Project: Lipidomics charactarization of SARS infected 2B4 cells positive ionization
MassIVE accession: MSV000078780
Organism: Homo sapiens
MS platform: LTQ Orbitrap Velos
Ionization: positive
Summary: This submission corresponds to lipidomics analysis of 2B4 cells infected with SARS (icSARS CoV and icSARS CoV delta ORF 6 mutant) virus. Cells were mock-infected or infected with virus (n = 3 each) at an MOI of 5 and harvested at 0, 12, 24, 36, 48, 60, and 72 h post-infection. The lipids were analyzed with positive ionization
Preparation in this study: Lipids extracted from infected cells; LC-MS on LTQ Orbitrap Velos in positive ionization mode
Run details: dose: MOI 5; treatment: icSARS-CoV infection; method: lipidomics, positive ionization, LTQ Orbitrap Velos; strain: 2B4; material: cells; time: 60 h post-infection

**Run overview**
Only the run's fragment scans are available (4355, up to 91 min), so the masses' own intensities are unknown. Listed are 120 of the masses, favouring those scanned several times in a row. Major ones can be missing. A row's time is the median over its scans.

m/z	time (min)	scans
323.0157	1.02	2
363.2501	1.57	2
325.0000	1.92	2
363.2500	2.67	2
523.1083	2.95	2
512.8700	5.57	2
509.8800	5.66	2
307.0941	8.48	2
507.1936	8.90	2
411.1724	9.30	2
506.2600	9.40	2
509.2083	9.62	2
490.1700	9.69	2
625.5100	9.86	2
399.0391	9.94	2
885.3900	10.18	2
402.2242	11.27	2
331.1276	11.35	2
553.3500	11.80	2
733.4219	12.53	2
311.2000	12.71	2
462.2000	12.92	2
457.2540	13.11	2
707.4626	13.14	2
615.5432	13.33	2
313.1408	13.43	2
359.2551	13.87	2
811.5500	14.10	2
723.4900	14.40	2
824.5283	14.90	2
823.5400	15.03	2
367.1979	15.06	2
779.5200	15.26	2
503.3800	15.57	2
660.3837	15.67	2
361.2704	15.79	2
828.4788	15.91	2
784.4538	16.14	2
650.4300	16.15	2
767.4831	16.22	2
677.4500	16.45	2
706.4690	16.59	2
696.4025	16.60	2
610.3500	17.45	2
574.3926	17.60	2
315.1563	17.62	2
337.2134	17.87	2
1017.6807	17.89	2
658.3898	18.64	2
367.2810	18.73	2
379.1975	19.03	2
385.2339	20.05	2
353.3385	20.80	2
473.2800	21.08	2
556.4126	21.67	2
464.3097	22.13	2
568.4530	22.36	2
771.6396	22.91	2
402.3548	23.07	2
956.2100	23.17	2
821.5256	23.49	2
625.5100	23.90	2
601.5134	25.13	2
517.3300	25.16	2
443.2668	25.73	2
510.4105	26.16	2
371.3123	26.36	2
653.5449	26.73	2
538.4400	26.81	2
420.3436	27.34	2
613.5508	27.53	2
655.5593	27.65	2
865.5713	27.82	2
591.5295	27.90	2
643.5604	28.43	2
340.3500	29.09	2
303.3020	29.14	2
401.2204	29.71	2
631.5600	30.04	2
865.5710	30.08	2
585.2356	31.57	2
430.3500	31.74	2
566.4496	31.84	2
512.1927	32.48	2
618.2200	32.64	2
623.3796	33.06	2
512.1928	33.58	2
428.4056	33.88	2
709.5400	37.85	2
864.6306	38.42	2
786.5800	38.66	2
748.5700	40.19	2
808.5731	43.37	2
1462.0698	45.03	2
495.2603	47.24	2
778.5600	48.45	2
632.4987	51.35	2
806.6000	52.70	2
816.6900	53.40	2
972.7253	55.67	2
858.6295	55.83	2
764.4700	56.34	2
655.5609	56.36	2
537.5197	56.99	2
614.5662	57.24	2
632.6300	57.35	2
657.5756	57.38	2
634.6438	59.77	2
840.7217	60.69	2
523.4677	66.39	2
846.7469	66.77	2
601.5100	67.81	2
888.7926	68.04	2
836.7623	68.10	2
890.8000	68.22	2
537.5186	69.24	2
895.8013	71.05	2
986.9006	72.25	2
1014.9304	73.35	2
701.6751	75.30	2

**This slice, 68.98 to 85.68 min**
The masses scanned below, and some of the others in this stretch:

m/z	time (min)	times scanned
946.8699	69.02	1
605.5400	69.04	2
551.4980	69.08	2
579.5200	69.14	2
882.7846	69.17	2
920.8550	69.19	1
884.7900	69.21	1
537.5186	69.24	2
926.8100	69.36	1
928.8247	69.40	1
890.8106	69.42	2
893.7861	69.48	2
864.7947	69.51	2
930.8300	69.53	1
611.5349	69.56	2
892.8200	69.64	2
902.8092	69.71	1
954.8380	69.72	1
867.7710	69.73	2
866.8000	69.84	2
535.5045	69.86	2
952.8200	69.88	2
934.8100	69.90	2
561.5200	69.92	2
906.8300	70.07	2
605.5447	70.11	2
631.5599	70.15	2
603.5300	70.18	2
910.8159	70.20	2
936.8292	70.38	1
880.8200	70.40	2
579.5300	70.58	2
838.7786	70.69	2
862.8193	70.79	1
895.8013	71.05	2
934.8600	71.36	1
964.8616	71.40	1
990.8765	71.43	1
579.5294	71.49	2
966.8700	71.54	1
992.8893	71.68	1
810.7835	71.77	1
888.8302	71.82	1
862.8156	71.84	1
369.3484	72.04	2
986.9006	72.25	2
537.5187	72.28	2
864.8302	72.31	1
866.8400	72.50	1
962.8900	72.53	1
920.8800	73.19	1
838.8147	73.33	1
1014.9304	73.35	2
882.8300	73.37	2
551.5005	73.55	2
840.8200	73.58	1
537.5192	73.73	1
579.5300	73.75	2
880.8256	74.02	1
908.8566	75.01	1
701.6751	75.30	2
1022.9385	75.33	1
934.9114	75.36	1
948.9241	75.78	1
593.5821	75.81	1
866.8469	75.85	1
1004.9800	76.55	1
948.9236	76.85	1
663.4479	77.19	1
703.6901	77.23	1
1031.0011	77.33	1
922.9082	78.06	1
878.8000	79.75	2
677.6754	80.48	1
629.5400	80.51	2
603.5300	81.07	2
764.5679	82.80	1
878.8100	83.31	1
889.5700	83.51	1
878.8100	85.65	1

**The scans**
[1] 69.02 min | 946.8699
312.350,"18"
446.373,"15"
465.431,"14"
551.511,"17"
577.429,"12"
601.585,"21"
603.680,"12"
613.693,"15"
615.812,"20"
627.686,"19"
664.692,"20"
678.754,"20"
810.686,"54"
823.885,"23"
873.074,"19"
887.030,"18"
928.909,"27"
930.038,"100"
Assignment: Best ion formula, uncertain: C60H116NO6+.

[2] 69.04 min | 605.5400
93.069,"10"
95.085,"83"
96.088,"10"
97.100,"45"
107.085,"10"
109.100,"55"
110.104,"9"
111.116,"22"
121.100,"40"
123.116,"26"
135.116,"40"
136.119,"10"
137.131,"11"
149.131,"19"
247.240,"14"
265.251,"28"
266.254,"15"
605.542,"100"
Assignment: Candidate ion formulas, none certain: C34H73N2O6+ 0.33. Small ions: 149.131 C11H17+, 137.131 C10H17+, 135.116 C10H15+, 123.116 C9H15+, 121.100 C9H13+, 111.116 C8H15+, 109.100 C8H13+, 107.085 C8H11+, 97.100 C7H13+, 95.085 C7H11+, 93.069 C7H9+.

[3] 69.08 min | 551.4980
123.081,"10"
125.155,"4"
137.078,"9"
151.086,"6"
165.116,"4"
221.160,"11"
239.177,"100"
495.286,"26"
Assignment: The ion is C35H67O4+. This scan alone may not settle the call. Confidence 0.98.
Peaks: 239.177: C18H23+

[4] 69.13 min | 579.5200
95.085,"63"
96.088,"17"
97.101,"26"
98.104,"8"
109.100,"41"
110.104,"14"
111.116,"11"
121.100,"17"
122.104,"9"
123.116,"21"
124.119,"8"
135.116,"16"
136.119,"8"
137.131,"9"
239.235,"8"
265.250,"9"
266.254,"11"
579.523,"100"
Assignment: Candidate ion formulas, none certain: C39H67N2O+ 0.32. Small ions: 137.131 C10H17+, 135.116 C10H15+, 123.116 C9H15+, 121.100 C9H13+, 111.116 C8H15+, 109.100 C8H13+, 97.101 C7H13+, 95.085 C7H11+.

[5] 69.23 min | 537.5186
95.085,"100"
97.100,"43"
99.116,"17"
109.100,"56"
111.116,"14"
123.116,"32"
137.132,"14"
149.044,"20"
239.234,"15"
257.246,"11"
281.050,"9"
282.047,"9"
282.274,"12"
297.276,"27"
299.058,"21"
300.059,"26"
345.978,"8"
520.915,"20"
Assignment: Small ions: 137.132 C10H17+, 123.116 C9H15+, 111.116 C8H15+, 109.100 C8H13+, 99.116 C7H15+, 97.100 C7H13+, 95.085 C7H11+.

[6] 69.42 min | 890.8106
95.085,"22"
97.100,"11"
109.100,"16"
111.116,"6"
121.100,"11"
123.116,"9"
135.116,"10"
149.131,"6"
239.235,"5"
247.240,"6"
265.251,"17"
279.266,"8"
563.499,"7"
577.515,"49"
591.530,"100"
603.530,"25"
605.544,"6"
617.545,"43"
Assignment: Lipid: TG 53:2 (C56H104O6, [M+NH4]+).
Peaks: 95.085: C7H11+; 97.100: C7H13+; 109.100: C8H13+; 111.116: C8H15+; 121.100: C9H13+; 123.116: C9H15+; 135.116: C10H15+; 149.131: C11H17+; 239.235: C16H31O+; 247.240: C18H31+; 265.251: C18H33O+; 279.266: C19H35O+; 563.499: C36H67O4+; 577.515: C37H69O4+; 591.530: C38H71O4+; 603.530: C39H71O4+; 605.544: C39H73O4+; 617.545: C40H73O4+

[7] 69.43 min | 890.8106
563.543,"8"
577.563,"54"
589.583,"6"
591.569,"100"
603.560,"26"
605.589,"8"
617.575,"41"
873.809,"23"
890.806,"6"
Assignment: Best ion formula, uncertain: C56H108NO6+. This scan alone may not settle the call. Confidence 0.74.
Peaks: 591.569: C39H75O3+; 873.809: C56H107NO5+•; 890.806: precursor

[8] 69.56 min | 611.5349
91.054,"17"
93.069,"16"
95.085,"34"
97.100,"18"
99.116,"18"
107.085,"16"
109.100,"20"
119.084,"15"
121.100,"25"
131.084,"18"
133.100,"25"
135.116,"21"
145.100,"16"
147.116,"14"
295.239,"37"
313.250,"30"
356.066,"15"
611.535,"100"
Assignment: Best ion formula, uncertain: C41H71O3+. Confidence 0.51.
Peaks: 91.054: C7H7+; 93.069: C7H9+; 95.085: C7H11+; 97.100: C7H13+; 99.116: C7H15+; 107.085: C8H11+; 109.100: C8H13+; 119.084: C9H11+; 121.100: C9H13+; 131.084: C10H11+; 133.100: C10H13+; 135.116: C10H15+; 145.100: C11H13+; 147.116: C11H15+; 295.239: C22H31+; 313.250: C22H33O+; 611.535: precursor

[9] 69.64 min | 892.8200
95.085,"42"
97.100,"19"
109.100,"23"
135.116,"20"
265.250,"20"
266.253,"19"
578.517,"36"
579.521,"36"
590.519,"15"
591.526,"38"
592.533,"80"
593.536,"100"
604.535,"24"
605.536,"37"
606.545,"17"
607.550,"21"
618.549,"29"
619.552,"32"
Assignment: Small ions: 135.116 C10H15+, 109.100 C8H13+, 97.100 C7H13+, 95.085 C7H11+.

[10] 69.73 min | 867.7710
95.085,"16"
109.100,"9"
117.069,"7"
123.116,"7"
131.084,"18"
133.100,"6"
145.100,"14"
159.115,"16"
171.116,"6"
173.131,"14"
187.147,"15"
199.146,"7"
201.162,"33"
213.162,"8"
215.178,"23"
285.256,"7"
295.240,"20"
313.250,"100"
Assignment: Ion C57H103O5+, likely [M+H]+ of C57H102O5; structure open. This scan alone may not settle the call. Confidence 0.70.
Peaks: 95.085: C7H11+; 109.100: C8H13+; 117.069: C9H9+; 123.116: C9H15+; 131.084: C10H11+; 133.100: C10H13+; 145.100: C11H13+; 159.115: C12H15+; 171.116: C13H15+; 173.131: C13H17+; 187.147: C14H19+; 199.146: C15H19+; 201.162: C15H21+; 213.162: C16H21+; 215.178: C16H23+; 285.256: C21H33+; 295.240: C22H31+; 313.250: C22H33O+

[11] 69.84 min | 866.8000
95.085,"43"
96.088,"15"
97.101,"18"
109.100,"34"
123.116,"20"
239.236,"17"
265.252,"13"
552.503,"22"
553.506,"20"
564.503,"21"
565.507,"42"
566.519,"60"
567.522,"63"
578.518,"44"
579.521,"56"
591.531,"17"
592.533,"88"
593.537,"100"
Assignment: Small ions: 123.116 C9H15+, 109.100 C8H13+, 97.101 C7H13+, 95.085 C7H11+.

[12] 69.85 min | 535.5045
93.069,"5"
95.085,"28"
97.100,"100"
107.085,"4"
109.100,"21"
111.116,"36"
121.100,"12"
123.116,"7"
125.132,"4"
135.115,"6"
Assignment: Best ion formula, uncertain: C35H67O3+. Confidence 0.58.
Peaks: 93.069: C7H9+; 95.085: C7H11+; 97.100: C7H13+; 107.085: C8H11+; 109.100: C8H13+; 111.116: C8H15+; 121.100: C9H13+; 123.116: C9H15+; 125.132: C9H17+; 135.115: C10H15+

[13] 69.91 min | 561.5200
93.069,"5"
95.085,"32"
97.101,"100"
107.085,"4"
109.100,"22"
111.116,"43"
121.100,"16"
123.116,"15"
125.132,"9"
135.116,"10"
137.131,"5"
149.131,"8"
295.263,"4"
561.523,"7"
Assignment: Candidate ion formulas, none certain: C37H69O3+ 0.85. Under C37H69O3+: assigned product ions: 149.131 C11H17+, 137.131 C10H17+, 135.116 C10H15+, 125.132 C9H17+, 123.116 C9H15+, 121.100 C9H13+, 111.116 C8H15+, 109.100 C8H13+, 107.085 C8H11+, 97.101 C7H13+, 95.085 C7H11+, 93.069 C7H9+.

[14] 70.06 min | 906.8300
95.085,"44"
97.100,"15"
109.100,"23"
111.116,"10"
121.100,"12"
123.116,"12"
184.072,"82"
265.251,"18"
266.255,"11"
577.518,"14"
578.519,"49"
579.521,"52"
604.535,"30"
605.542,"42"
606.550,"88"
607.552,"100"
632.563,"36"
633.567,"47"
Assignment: Small ions: 123.116 C9H15+, 121.100 C9H13+, 111.116 C8H15+, 109.100 C8H13+, 97.100 C7H13+, 95.085 C7H11+.

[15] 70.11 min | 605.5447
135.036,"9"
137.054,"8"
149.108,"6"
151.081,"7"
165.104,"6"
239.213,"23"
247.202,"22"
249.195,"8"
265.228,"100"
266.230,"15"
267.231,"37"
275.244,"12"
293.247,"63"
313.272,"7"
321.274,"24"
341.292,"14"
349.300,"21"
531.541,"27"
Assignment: The ion is C39H73O4+. This scan alone may not settle the call.

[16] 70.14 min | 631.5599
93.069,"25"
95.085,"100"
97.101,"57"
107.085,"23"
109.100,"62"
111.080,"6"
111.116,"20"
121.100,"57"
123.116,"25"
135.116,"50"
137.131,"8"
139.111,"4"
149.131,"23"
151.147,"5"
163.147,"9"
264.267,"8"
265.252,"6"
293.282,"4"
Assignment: Best ion formula, uncertain: C41H75O4+.
Peaks: 93.069: C7H9+; 95.085: C7H11+; 97.101: C7H13+; 107.085: C8H11+; 109.100: C8H13+; 111.080: C7H11O+; 111.116: C8H15+; 121.100: C9H13+; 123.116: C9H15+; 135.116: C10H15+; 137.131: C10H17+; 139.111: C9H15O+; 149.131: C11H17+; 151.147: C11H19+; 163.147: C12H19+; 293.282: C20H37O+

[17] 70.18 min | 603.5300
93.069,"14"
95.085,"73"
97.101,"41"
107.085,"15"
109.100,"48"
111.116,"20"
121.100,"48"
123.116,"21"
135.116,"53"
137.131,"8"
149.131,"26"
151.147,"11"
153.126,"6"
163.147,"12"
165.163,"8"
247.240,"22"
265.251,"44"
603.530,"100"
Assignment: The ion is C39H71O4+. Confidence 1.00. Likely class: Glycerolipids.
Peaks: 93.069: C7H9+; 95.085: C7H11+; 97.101: C7H13+; 107.085: C8H11+; 109.100: C8H13+; 111.116: C8H15+; 121.100: C9H13+; 123.116: C9H15+; 135.116: C10H15+; 137.131: C10H17+; 149.131: C11H17+; 151.147: C11H19+; 153.126: C10H17O+; 163.147: C12H19+; 165.163: C12H21+; 247.240: C18H31+; 265.251: C18H33O+; 603.530: precursor

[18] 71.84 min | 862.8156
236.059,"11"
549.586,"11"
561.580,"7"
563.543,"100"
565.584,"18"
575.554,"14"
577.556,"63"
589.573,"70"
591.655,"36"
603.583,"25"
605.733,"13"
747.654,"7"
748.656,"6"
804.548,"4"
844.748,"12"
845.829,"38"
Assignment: Best ion formula, uncertain: C55H108NO5+.

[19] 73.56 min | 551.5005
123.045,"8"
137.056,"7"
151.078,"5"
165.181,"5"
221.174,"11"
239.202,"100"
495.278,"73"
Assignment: The ion is C35H67O4+. This scan alone may not settle the call.

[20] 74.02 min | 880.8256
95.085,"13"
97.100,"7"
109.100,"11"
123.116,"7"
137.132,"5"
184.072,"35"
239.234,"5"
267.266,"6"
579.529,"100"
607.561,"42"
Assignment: Lipid: TG 52:0 (C55H106O6, [M+NH4]+).
Peaks: 95.085: C7H11+; 97.100: C7H13+; 109.100: C8H13+; 123.116: C9H15+; 137.132: C10H17+; 239.234: C16H31O+; 267.266: C18H35O+; 579.529: C37H71O4+; 607.561: C39H75O4+

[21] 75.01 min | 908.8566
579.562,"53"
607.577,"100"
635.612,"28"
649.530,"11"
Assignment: The ion is C57H114NO6+. This scan alone may not settle the call.

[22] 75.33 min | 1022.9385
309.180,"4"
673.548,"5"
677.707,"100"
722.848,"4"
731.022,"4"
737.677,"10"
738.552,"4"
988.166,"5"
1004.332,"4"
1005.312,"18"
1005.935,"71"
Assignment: Best ion formula, uncertain: C67H124NO5+.

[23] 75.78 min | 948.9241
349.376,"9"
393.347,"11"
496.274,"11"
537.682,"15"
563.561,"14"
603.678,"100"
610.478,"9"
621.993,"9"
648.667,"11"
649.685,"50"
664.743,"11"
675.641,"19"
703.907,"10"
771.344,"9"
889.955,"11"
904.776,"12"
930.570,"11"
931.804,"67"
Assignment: Best ion formula, uncertain: C61H122NO5+.

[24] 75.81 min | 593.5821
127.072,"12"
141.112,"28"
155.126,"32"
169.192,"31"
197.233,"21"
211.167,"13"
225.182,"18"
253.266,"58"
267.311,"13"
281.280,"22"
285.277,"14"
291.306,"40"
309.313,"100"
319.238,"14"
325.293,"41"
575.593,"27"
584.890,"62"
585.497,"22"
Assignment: Best ion formula, uncertain: C39H77O3+. Much of the strong signal is not assigned to this ion.

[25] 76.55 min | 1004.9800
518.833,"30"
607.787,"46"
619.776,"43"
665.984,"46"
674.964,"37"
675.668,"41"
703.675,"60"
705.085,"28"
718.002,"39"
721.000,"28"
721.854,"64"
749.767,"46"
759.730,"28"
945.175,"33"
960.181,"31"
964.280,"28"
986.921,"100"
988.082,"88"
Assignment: Best ion formula, uncertain: C65H128NO5+. The selected precursor is its M+2 isotope peak.

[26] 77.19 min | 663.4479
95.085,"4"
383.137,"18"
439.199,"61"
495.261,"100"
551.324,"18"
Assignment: [M+H]+ of C42H63O4P; probably Tris(2,4-di-tert-butylphenyl)phosphate, CC(C)(C)c1ccc(OP(=O)(Oc2ccc(C(C)(C)C)cc2C(C)(C)C)Oc2ccc(C(C)(C)C)cc2C(C)(C)C)c(C(C)(C)C)c1 or a near isomer. Confidence 0.83. Likely class: Organic phosphoric acids and derivatives.
Peaks: 95.085: C7H11+; 383.137: C22H24O4P+; 439.199: C26H32O4P+; 495.261: C30H40O4P+; 551.324: C34H48O4P+
Possible structures for C42H63O4P [M+H]+ (probability): Tris(2,4-di-tert-butylphenyl)phosphate, CC(C)(C)c1ccc(OP(=O)(Oc2ccc(C(C)(C)C)cc2C(C)(C)C)Oc2ccc(C(C)(C)C)cc2C(C)(C)C)c(C(C)(C)C)c1 (0.43); tris(3,5-ditert-butylphenyl) phosphate, CC(C)(C)c1cc(OP(=O)(Oc2cc(C(C)(C)C)cc(C(C)(C)C)c2)Oc2cc(C(C)(C)C)cc(C(C)(C)C)c2)cc(C(C)(C)C)c1 (0.03); other (0.54)

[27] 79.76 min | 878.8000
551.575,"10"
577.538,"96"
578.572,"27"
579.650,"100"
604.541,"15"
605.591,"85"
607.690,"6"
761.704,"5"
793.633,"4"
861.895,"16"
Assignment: Best ion formula, uncertain: C55H106NO6+. The selected precursor is its M+2 isotope peak.

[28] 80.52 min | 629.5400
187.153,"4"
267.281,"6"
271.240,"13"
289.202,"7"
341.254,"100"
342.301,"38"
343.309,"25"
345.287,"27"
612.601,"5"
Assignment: Candidate ion formulas, none certain: C36H73N2O6+ 0.18.

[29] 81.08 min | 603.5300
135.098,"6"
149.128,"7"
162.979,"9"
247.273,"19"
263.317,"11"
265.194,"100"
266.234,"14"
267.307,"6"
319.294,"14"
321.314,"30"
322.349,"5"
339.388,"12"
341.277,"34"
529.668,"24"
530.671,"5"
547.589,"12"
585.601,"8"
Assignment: Best ion formula, uncertain: C39H71O4+.

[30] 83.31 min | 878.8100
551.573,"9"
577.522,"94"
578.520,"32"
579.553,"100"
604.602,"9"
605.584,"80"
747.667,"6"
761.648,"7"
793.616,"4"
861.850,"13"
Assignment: The ion is C55H108NO6+. Confidence 1.00. Likely class: Glycerolipids.
Peaks: 551.573: C37H75O2+; 605.584: C40H77O3+

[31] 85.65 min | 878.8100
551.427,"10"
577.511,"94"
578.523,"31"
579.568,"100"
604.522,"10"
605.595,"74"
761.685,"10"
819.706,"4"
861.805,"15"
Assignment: Best ion formula, uncertain: C55H108NO6+.

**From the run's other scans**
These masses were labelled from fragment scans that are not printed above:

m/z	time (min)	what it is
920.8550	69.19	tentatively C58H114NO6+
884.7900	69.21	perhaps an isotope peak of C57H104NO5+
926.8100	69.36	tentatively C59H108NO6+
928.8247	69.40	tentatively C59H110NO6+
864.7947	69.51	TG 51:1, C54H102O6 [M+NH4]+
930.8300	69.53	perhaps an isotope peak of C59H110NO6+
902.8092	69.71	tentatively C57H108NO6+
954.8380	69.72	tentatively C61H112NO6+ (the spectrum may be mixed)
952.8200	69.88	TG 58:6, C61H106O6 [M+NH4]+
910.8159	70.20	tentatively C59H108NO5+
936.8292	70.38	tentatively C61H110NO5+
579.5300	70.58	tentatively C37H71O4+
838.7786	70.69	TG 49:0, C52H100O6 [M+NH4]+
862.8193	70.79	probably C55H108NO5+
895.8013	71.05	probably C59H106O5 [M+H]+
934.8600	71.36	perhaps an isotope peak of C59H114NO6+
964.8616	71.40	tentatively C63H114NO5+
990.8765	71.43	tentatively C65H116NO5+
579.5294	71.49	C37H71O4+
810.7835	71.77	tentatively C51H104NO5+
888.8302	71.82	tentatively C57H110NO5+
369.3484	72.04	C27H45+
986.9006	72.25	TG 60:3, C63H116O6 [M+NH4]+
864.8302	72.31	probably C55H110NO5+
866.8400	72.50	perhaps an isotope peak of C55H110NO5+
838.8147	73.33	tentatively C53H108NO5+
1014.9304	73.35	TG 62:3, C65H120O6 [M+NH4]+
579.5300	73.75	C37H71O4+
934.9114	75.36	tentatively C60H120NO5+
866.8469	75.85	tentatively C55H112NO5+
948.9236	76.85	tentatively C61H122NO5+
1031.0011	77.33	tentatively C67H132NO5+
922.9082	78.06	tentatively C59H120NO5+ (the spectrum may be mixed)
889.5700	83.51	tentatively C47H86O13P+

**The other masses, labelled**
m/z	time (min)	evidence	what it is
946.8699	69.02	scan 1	tentatively C60H116NO6+
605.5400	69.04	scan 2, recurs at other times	unknown (perhaps background, or a peak's tail)
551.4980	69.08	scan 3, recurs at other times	probably C35H67O4+ (perhaps background, or a peak's tail)
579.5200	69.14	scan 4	unknown
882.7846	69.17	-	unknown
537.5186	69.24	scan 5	unknown
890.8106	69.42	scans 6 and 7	TG 53:2, C56H104O6 [M+NH4]+
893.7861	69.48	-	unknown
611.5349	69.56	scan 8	tentatively C41H71O3+
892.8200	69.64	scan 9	unknown
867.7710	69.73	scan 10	probably C57H102O5 [M+H]+
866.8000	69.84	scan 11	unknown
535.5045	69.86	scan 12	tentatively C35H67O3+
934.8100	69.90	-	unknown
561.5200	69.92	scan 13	unknown
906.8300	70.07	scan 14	unknown
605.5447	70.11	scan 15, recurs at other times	probably C39H73O4+ (perhaps background, or a peak's tail)
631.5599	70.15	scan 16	tentatively C41H75O4+
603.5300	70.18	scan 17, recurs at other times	C39H71O4+ (perhaps background, or a peak's tail)
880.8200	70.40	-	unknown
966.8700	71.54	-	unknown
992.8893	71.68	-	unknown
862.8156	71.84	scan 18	tentatively C55H108NO5+
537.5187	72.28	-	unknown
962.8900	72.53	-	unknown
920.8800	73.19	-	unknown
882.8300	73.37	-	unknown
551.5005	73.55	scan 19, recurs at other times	probably C35H67O4+ (perhaps background, or a peak's tail)
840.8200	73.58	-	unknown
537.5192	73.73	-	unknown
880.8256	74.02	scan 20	TG 52:0, C55H106O6 [M+NH4]+
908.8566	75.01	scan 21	probably C57H114NO6+
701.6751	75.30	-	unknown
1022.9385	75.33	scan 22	tentatively C67H124NO5+
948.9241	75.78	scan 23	tentatively C61H122NO5+
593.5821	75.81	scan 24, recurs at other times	tentatively C39H77O3+ (the spectrum may be mixed) (perhaps background, or a peak's tail)
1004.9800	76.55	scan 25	perhaps an isotope peak of C65H128NO5+
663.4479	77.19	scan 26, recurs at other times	likely Tris(2,4-di-tert-butylphenyl)phosphate or an isomer, C42H63O4P [M+H]+, usually a lab contaminant (perhaps background, or a peak's tail)
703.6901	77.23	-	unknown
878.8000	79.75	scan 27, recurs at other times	perhaps an isotope peak of C55H106NO6+ (perhaps background, or a peak's tail)
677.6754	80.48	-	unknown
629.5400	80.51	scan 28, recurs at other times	unknown (perhaps background, or a peak's tail)
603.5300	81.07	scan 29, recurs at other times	tentatively C39H71O4+ (perhaps background, or a peak's tail)
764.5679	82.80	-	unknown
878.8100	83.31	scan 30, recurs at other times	C55H108NO6+ (perhaps background, or a peak's tail)
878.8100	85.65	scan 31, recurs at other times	tentatively C55H108NO6+ (perhaps background, or a peak's tail)